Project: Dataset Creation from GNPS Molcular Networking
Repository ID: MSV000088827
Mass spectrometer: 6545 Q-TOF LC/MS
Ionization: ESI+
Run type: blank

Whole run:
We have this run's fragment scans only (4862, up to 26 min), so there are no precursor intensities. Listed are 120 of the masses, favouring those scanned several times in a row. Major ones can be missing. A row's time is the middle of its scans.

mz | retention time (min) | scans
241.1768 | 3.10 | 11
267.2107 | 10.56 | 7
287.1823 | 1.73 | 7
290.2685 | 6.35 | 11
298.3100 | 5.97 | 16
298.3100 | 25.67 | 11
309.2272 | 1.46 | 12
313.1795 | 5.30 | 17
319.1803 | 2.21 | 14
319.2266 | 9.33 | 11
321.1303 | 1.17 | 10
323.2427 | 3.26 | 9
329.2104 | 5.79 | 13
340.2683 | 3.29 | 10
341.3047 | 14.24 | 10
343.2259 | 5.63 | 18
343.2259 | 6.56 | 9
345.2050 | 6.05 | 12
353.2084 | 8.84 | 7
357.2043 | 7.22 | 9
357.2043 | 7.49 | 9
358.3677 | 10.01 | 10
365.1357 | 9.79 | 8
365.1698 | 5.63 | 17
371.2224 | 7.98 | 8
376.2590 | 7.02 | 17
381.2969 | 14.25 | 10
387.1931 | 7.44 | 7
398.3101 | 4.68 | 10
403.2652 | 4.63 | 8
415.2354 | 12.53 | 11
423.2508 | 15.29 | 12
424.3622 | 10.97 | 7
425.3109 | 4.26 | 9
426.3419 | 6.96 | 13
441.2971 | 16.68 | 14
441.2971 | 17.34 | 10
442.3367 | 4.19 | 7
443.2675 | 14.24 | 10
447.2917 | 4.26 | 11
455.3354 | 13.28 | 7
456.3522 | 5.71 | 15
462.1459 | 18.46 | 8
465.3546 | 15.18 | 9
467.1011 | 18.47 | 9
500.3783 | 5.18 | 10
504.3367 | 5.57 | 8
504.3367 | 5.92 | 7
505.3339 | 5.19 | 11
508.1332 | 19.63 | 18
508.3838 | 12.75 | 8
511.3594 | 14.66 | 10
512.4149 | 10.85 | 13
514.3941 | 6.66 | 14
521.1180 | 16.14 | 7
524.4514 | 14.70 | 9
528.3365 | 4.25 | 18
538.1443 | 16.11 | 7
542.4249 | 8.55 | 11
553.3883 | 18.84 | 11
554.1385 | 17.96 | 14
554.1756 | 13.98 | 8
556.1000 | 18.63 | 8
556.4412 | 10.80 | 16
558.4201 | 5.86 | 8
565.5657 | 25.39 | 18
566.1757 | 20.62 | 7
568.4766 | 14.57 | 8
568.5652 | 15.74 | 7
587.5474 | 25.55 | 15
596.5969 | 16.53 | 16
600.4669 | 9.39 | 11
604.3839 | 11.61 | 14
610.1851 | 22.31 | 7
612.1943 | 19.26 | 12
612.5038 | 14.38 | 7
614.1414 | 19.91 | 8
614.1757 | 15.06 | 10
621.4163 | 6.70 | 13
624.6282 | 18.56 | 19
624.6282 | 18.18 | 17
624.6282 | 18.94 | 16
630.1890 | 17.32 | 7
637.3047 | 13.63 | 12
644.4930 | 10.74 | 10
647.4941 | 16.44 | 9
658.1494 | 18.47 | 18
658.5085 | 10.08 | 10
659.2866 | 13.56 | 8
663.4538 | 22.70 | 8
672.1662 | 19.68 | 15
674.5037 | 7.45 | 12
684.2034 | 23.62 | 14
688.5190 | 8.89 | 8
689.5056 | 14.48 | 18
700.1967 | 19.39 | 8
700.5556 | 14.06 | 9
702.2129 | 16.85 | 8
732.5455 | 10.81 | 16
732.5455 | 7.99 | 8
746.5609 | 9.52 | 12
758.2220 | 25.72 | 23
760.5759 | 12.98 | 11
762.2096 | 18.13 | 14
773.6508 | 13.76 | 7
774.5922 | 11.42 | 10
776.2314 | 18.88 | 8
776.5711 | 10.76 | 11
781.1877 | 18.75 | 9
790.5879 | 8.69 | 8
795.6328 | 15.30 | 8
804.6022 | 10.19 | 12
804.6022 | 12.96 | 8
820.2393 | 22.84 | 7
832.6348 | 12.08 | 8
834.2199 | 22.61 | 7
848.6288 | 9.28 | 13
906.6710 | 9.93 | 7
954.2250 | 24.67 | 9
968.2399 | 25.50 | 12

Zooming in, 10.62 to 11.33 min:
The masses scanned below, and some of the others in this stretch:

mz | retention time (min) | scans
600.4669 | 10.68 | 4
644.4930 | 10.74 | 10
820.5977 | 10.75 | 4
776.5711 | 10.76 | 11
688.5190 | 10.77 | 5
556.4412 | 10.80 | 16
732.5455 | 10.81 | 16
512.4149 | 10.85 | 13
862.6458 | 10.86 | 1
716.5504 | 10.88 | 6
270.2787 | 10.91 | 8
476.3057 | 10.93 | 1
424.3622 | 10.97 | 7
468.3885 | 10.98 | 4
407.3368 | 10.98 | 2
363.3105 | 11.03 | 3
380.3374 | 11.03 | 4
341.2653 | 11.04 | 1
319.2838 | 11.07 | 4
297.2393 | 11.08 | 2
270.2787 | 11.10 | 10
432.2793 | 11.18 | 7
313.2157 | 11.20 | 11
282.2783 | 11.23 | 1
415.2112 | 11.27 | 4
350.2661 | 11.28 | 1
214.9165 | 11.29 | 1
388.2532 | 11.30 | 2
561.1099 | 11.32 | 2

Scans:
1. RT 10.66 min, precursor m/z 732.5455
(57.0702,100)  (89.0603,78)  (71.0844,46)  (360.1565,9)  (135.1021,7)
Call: Ion C36H78NO13+, likely [M+NH4]+ of C36H74O13; structure open. Estimated probability 0.90.
Annotated peaks: m/z 135.1021 C6H15O3+; m/z 89.0603 C4H9O2+; m/z 57.0702 C4H9+
Structure candidates for C36H74O13 [M+NH4]+, most likely first: CCCCCCCCCCCCOCCOCCOCCOCCOCCOCCOCCOCCOCCOCCOCCOCCO: 0.55; none of these: 0.45

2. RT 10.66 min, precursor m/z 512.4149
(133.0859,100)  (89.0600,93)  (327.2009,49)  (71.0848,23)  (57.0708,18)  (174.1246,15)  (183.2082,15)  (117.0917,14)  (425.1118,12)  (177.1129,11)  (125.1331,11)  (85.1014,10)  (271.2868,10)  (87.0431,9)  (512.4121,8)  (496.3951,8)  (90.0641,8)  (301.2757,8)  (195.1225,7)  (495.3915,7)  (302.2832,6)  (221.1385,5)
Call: Ion C26H58NO8+, likely [M+NH4]+ of C26H54O8; structure open. Estimated probability 0.89.
Annotated peaks: m/z 512.4121 precursor; m/z 495.3915 C26H55O8+ loss of NH3; m/z 327.2009 C14H31O8+ loss of C12H27N; m/z 221.1385 C10H21O5+; m/z 195.1225 C8H19O5+; m/z 177.1129 C8H17O4+; m/z 133.0859 C6H13O3+; m/z 125.1331 C9H17+; m/z 117.0917 C6H13O2+; m/z 89.0600 C4H9O2+; m/z 87.0431 C4H7O2+; m/z 85.1014 C6H13+; m/z 71.0848 C5H11+; m/z 57.0708 C4H9+

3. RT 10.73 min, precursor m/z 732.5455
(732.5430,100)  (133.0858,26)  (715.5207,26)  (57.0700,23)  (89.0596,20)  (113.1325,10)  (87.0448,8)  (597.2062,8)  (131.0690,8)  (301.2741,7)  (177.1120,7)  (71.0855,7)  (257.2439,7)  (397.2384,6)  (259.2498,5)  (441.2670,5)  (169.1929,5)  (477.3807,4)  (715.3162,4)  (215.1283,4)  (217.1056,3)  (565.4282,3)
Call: Ion C36H78NO13+, likely [M+NH4]+ of C36H74O13; structure open. Estimated probability 0.84. Likely class: Organooxygen compounds.
Annotated peaks: m/z 732.5430 precursor; m/z 715.5207 C36H75O13+ loss of NH3; m/z 397.2384 C25H33O4+; m/z 301.2741 C18H37O3+; m/z 217.1056 C10H17O5+; m/z 215.1283 C11H19O4+; m/z 177.1120 C8H17O4+; m/z 133.0858 C6H13O3+; m/z 113.1325 C8H17+; m/z 89.0596 C4H9O2+; m/z 87.0448 C4H7O2+; m/z 71.0855 C5H11+; m/z 57.0700 C4H9+
Structure candidates for C36H74O13 [M+NH4]+, most likely first: CCCCCCCCCCCCOCCOCCOCCOCCOCCOCCOCCOCCOCCOCCOCCOCCO: 0.45; CCCCCCCOCCOCCOCCOCCOCCOCCOCCOCCOCCOCCOCCOCCOCCCCC: 0.05; CCCCCCCCOCCOCCOCCOCCOCCOCCOCCOCCOCCOCCOCCOCCOCCCC: 0.05; CCCCCCOCCOCCOCCOCCOCCOCCOCCOCCOCCOCCOCCOCCOCCCCCC: 0.04; none of these: 0.41

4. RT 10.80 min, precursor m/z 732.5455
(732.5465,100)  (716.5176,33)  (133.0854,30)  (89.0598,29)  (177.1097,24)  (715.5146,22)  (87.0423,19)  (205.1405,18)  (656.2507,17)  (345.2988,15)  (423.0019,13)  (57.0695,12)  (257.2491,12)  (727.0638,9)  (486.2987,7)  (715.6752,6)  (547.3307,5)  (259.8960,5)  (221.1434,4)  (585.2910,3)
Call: Composition C36H78NO13+; not identified further.

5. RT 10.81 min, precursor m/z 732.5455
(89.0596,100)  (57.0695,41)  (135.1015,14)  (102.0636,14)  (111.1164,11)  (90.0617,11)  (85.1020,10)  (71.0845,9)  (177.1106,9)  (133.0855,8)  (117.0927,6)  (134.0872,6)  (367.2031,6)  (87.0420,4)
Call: Ion C36H78NO13+, likely [M+NH4]+ of C36H74O13; structure open. Estimated probability 0.88.
Annotated peaks: m/z 135.1015 C6H15O3+; m/z 133.0855 C6H13O3+; m/z 111.1164 C8H15+; m/z 89.0596 C4H9O2+; m/z 85.1020 C6H13+; m/z 71.0845 C5H11+; m/z 57.0695 C4H9+
Structure candidates for C36H74O13 [M+NH4]+, most likely first: CCCCCCCCCCCCOCCOCCOCCOCCOCCOCCOCCOCCOCCOCCOCCOCCO: 0.46; none of these: 0.54

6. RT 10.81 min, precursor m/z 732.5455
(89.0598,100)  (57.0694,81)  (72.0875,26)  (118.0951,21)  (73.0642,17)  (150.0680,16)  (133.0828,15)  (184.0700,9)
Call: Ion C36H78NO13+, likely [M+NH4]+ of C36H74O13; structure open. Estimated probability 0.74.
Annotated peaks: m/z 150.0680 C9H10O2+•; m/z 89.0598 C4H9O2+; m/z 73.0642 C4H9O+; m/z 57.0694 C4H9+
Structure candidates for C36H74O13 [M+NH4]+, most likely first: CCCCCCCCCCCCOCCOCCOCCOCCOCCOCCOCCOCCOCCOCCOCCOCCO: 0.43; none of these: 0.57

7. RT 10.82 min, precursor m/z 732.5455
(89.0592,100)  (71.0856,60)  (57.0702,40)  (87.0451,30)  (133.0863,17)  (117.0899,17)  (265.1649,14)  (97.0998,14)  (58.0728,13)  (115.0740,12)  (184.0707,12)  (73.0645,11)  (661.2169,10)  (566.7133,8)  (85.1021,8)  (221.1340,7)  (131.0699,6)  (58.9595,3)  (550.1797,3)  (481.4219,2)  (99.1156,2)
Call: Ion C36H78NO13+, likely [M+NH4]+ of C36H74O13; structure open. Estimated probability 0.89.
Annotated peaks: m/z 265.1649 C12H25O6+; m/z 133.0863 C6H13O3+; m/z 131.0699 C6H11O3+; m/z 117.0899 C6H13O2+; m/z 89.0592 C4H9O2+; m/z 85.1021 C6H13+; m/z 73.0645 C4H9O+; m/z 71.0856 C5H11+; m/z 57.0702 C4H9+
Structure candidates for C36H74O13 [M+NH4]+, most likely first: CCCCCCCCCCCCOCCOCCOCCOCCOCCOCCOCCOCCOCCOCCOCCOCCO: 0.46; none of these: 0.54

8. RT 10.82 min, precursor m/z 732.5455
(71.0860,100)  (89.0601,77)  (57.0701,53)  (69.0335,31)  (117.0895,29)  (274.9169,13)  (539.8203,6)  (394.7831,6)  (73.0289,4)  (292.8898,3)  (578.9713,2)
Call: Tentatively CCCCCCCCCCCCOCCOCCOCCOCCOCCOCCOCCOCCOCCOCCOCCOCCO or a related isomer (C36H74O13, [M+NH4]+). Estimated probability 0.58.
Annotated peaks: m/z 89.0601 C4H9O2+; m/z 71.0860 C5H11+; m/z 69.0335 C4H5O+; m/z 57.0701 C4H9+

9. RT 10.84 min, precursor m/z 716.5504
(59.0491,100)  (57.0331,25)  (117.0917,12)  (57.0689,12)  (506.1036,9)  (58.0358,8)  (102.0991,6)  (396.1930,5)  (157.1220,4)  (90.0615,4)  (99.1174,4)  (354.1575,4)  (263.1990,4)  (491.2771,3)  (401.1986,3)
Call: Low-mass fragments fit 117.0917 C6H13O2+, 59.0491 C3H7O+, 57.0689 C4H9+, 57.0331 C3H5O+.

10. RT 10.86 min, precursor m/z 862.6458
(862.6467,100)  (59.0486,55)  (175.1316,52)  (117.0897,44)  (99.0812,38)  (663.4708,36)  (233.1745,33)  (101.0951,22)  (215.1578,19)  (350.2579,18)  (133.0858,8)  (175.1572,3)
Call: Low-mass fragments fit 99.0812 C6H11O+, 59.0486 C3H7O+.

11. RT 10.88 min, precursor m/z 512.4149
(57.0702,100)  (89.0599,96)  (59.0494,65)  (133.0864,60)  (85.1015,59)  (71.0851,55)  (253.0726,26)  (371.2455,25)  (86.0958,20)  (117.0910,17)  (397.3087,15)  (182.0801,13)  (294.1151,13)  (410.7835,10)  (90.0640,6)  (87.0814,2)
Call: Composition C26H58NO8+; not identified further. Estimated probability 0.97.
Annotated peaks: m/z 182.0801 C9H12NO3+; m/z 133.0864 C6H13O3+; m/z 117.0910 C6H13O2+; m/z 89.0599 C4H9O2+; m/z 85.1015 C6H13+; m/z 71.0851 C5H11+; m/z 59.0494 C3H7O+; m/z 57.0702 C4H9+

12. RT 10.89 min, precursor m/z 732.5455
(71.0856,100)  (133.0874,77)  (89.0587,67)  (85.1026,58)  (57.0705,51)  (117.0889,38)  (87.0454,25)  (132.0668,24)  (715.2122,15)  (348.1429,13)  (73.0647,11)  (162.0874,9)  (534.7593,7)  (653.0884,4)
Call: Composition C36H78NO13+; not identified further. Estimated probability 0.97.
Annotated peaks: m/z 89.0587 C4H9O2+; m/z 73.0647 C4H9O+; m/z 71.0856 C5H11+; m/z 57.0705 C4H9+

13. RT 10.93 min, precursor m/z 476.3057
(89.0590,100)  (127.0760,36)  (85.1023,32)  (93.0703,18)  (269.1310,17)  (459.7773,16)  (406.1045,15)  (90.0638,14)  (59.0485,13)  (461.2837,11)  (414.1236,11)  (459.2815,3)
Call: [M+NH4]+ of C20H42O11, probably decaethylene glycol, OCCOCCOCCOCCOCCOCCOCCOCCOCCOCCO. Estimated probability 0.83.
Annotated peaks: m/z 127.0760 C7H11O2+; m/z 93.0703 C7H9+; m/z 89.0590 C4H9O2+; m/z 59.0485 C3H7O+
Structure candidates for C20H42O11 [M+NH4]+, most likely first: decaethylene glycol, OCCOCCOCCOCCOCCOCCOCCOCCOCCOCCO: 0.83; none of these: 0.17

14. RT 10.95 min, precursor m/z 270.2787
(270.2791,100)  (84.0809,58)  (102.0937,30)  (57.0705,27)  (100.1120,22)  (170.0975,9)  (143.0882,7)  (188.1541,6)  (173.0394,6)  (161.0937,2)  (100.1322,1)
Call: Composition C17H36NO+; not identified further. Possibly formed in the source. Estimated probability 0.99.
Annotated peaks: m/z 270.2791 precursor; m/z 100.1120 C6H14N+ loss of C11H22O; m/z 84.0809 C5H10N+ loss of C12H26O; m/z 57.0705 C4H9+

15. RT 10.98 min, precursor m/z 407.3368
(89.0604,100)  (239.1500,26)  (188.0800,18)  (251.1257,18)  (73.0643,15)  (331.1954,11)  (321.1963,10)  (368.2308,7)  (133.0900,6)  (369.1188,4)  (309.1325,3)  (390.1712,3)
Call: Tentatively Laureth-5, CCCCCCCCCCCCOCCOCCOCCOCCOCCO or a related isomer (C22H46O6, [M+H]+). Another ion of the same compound would help confirm this. Estimated probability 0.54.
Annotated peaks: m/z 239.1500 C10H23O6+ loss of C12H24; m/z 73.0643 C4H9O+

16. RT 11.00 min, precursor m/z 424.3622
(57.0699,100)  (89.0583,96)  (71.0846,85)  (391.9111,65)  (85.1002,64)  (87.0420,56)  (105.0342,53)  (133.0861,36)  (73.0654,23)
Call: Appears at about the same time as scan 15, and the two masses fit one molecule, C22H46O6, as [M+H]+ there and [M+NH4]+ here. Likely Laureth-5, CCCCCCCCCCCCOCCOCCOCCOCCOCCO or a close isomer (C22H46O6, [M+NH4]+). Estimated probability 0.89.
Annotated peaks: m/z 105.0342 C7H5O+; m/z 85.1002 C6H13+; m/z 73.0654 C4H9O+; m/z 71.0846 C5H11+; m/z 57.0699 C4H9+
Structure candidates for C22H46O6 [M+NH4]+, most likely first: Laureth-5, CCCCCCCCCCCCOCCOCCOCCOCCOCCO: 0.34; CCCCCCCCC(C)CCOCCOCCOCCOCCOCCO: 0.05; CCCCCCC(C)CCCCOCCOCCOCCOCCOCCO: 0.04; CCCCCC(C)CCCCCOCCOCCOCCOCCOCCO: 0.04; none of these: 0.53

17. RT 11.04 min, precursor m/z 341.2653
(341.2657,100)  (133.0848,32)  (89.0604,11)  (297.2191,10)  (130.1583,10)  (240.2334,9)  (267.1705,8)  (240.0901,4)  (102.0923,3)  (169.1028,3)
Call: Tentative composition C18H38NaO4+. Another ion of the same compound would help confirm this.

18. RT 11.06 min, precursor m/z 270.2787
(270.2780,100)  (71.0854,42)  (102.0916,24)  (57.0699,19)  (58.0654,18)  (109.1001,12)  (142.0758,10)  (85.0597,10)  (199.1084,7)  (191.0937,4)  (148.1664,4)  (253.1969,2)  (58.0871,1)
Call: Ion C17H36NO+, likely [M+H]+ of C17H35NO; structure open. Estimated probability 0.99.
Annotated peaks: m/z 270.2780 precursor; m/z 109.1001 C8H13+; m/z 102.0916 C5H12NO+ loss of C12H24; m/z 71.0854 C5H11+ loss of C12H25NO; m/z 58.0654 C3H8N+; m/z 57.0699 C4H9+
Structure candidates for C17H35NO [M+H]+, most likely first: 4-tridecylmorpholine, CCCCCCCCCCCCCN1CCOCC1: 0.46; none of these: 0.54

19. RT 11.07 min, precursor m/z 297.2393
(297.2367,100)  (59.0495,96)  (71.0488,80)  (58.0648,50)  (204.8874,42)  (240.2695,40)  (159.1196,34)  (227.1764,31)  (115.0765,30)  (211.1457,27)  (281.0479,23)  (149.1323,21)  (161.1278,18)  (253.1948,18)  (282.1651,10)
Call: Low-mass fragments fit 59.0495 C3H7O+, 58.0648 C3H8N+.

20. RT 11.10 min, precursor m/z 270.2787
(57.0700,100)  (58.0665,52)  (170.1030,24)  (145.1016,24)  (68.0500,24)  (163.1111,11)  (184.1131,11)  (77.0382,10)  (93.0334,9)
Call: Composition C17H36NO+; not identified further. Estimated probability 0.91.
Annotated peaks: m/z 68.0500 C4H6N+; m/z 57.0700 C4H9+
Structure candidates for C17H35NO [M+H]+, most likely first: Capsi-amide, CC(=O)NCCCCCCCCCCCCC(C)C: 0.10; 4-tridecylmorpholine, CCCCCCCCCCCCCN1CCOCC1: 0.05; none of these: 0.85

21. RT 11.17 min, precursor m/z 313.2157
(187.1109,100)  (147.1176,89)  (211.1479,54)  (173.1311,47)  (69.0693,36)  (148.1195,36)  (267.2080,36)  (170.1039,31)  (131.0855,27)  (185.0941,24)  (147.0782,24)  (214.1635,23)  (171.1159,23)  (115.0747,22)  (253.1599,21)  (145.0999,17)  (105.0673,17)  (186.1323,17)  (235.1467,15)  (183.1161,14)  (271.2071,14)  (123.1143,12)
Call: Composition C21H29O2+; not identified further. Estimated probability 0.95.
Annotated peaks: m/z 253.1599 C18H21O+ loss of C3H8O; m/z 235.1467 C18H19+; m/z 211.1479 C16H19+ loss of C5H10O2; m/z 187.1109 C13H15O+ loss of C8H14O; m/z 183.1161 C14H15+ loss of C7H14O2; m/z 173.1311 C13H17+ loss of C8H12O2; m/z 171.1159 C13H15+ loss of C8H14O2; m/z 147.1176 C11H15+ loss of C10H14O2; m/z 131.0855 C10H11+ loss of C11H18O2; m/z 115.0747 C6H11O2+ loss of C15H18; m/z 69.0693 C5H9+

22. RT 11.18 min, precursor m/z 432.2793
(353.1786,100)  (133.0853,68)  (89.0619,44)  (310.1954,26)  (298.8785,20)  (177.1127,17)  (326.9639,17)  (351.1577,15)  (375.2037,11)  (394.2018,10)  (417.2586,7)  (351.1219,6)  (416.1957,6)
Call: Tentative composition C18H42NO10+. This spectrum alone may not be enough to confirm it. Some main peaks are unassigned, so the spectrum may be mixed.

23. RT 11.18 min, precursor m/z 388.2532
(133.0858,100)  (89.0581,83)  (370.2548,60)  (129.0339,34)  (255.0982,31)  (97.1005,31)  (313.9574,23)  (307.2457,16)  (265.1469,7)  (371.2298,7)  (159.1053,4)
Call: [M+NH4]+ of C16H34O9, probably Octaethylene glycol, OCCOCCOCCOCCOCCOCCOCCOCCO.

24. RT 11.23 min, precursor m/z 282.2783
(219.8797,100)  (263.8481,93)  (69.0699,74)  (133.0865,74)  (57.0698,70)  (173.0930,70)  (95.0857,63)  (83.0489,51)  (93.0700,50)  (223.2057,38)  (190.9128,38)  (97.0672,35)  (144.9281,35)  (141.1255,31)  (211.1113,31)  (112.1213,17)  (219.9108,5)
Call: Tentative composition C18H36NO+. Some main peaks are unassigned, so the spectrum may be mixed.

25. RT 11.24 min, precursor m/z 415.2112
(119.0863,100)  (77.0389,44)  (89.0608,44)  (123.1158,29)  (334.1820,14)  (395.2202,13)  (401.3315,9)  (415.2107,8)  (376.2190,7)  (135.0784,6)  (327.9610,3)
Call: Composition C24H31O6+; not identified further. This scan alone may not settle the call. Estimated probability 0.96.
Annotated peaks: m/z 415.2107 precursor; m/z 123.1158 C9H15+; m/z 119.0863 C9H11+; m/z 77.0389 C6H5+

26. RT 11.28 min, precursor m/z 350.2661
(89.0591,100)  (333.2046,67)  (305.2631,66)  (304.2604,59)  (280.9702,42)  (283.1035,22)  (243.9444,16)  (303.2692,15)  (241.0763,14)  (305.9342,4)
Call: Tentative composition C19H37NNaO3+. Another ion of the same compound would help confirm this.

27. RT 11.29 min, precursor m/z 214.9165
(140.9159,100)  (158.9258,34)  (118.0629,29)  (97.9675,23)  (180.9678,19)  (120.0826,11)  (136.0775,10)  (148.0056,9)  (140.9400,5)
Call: Likely inorganic or metal-containing ion. Estimated probability 0.65.

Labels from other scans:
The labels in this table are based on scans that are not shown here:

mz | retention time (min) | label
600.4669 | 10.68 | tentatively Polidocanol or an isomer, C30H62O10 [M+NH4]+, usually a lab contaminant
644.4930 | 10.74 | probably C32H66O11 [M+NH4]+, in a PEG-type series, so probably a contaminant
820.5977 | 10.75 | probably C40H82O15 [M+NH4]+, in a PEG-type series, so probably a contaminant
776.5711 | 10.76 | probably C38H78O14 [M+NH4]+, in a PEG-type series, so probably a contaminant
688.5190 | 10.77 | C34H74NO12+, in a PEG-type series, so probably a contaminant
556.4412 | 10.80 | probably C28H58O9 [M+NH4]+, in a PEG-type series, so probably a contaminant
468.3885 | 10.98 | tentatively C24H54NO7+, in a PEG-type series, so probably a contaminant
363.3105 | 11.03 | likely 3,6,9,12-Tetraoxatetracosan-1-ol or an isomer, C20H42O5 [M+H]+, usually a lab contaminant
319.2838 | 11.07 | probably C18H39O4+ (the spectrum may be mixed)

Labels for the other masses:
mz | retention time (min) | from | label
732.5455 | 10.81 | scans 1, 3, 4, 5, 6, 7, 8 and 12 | tentatively CCCCCCCCCCCCOCCOCCOCCOCCOCCOCCOCCOCCOCCOCCOCCOCCO or an isomer, C36H74O13 [M+NH4]+, usually a lab contaminant
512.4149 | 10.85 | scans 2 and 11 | probably C26H54O8 [M+NH4]+, in a PEG-type series, so probably a contaminant
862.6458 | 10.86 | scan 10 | unlabelled
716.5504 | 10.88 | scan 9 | unlabelled
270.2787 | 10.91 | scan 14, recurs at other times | C17H36NO+ (perhaps background, or a peak's tail)
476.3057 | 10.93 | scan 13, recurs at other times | likely decaethylene glycol, C20H42O11 [M+NH4]+, usually a lab contaminant (perhaps background, or a peak's tail)
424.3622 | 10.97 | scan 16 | likely Laureth-5 or an isomer, C22H46O6 [M+NH4]+, usually a lab contaminant
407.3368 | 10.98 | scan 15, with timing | probably [M+H]+ of the molecule that gives 424.3622 (likely Laureth-5 or an isomer), usually a lab contaminant
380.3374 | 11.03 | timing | probably [M+NH4]+ of the molecule that gives 363.3105 (likely 3,6,9,12-Tetraoxatetracosan-1-ol or an isomer), usually a lab contaminant
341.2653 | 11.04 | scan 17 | tentatively C18H38NaO4+
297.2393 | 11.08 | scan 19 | unlabelled
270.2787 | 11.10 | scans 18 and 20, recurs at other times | probably C17H35NO [M+H]+ (perhaps background, or a peak's tail)
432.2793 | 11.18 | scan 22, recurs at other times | tentatively C18H42NO10+ (the spectrum may be mixed) (perhaps background, or a peak's tail)
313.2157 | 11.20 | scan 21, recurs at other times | C21H29O2+ (perhaps background, or a peak's tail)
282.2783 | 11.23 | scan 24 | tentatively C18H36NO+ (the spectrum may be mixed)
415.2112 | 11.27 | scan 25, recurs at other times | probably C24H31O6+ (perhaps background, or a peak's tail)
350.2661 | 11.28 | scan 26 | tentatively C19H37NNaO3+
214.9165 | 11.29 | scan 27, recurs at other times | probably an inorganic or metal-containing ion (perhaps background, or a peak's tail)
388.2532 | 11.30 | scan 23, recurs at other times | likely Octaethylene glycol, C16H34O9 [M+NH4]+, usually a lab contaminant (perhaps background, or a peak's tail)
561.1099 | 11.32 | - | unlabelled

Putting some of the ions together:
- At 10.97 min, 2 masses probably come from one molecule, likely Laureth-5 or an isomer (C22H46O6), usually a lab contaminant: 424.3622 [M+NH4]+ and 407.3368 [M+H]+.
- At 11.03 min, 2 masses probably come from one molecule, likely 3,6,9,12-Tetraoxatetracosan-1-ol or an isomer (C20H42O5), usually a lab contaminant: 363.3105 [M+H]+ and 380.3374 [M+NH4]+.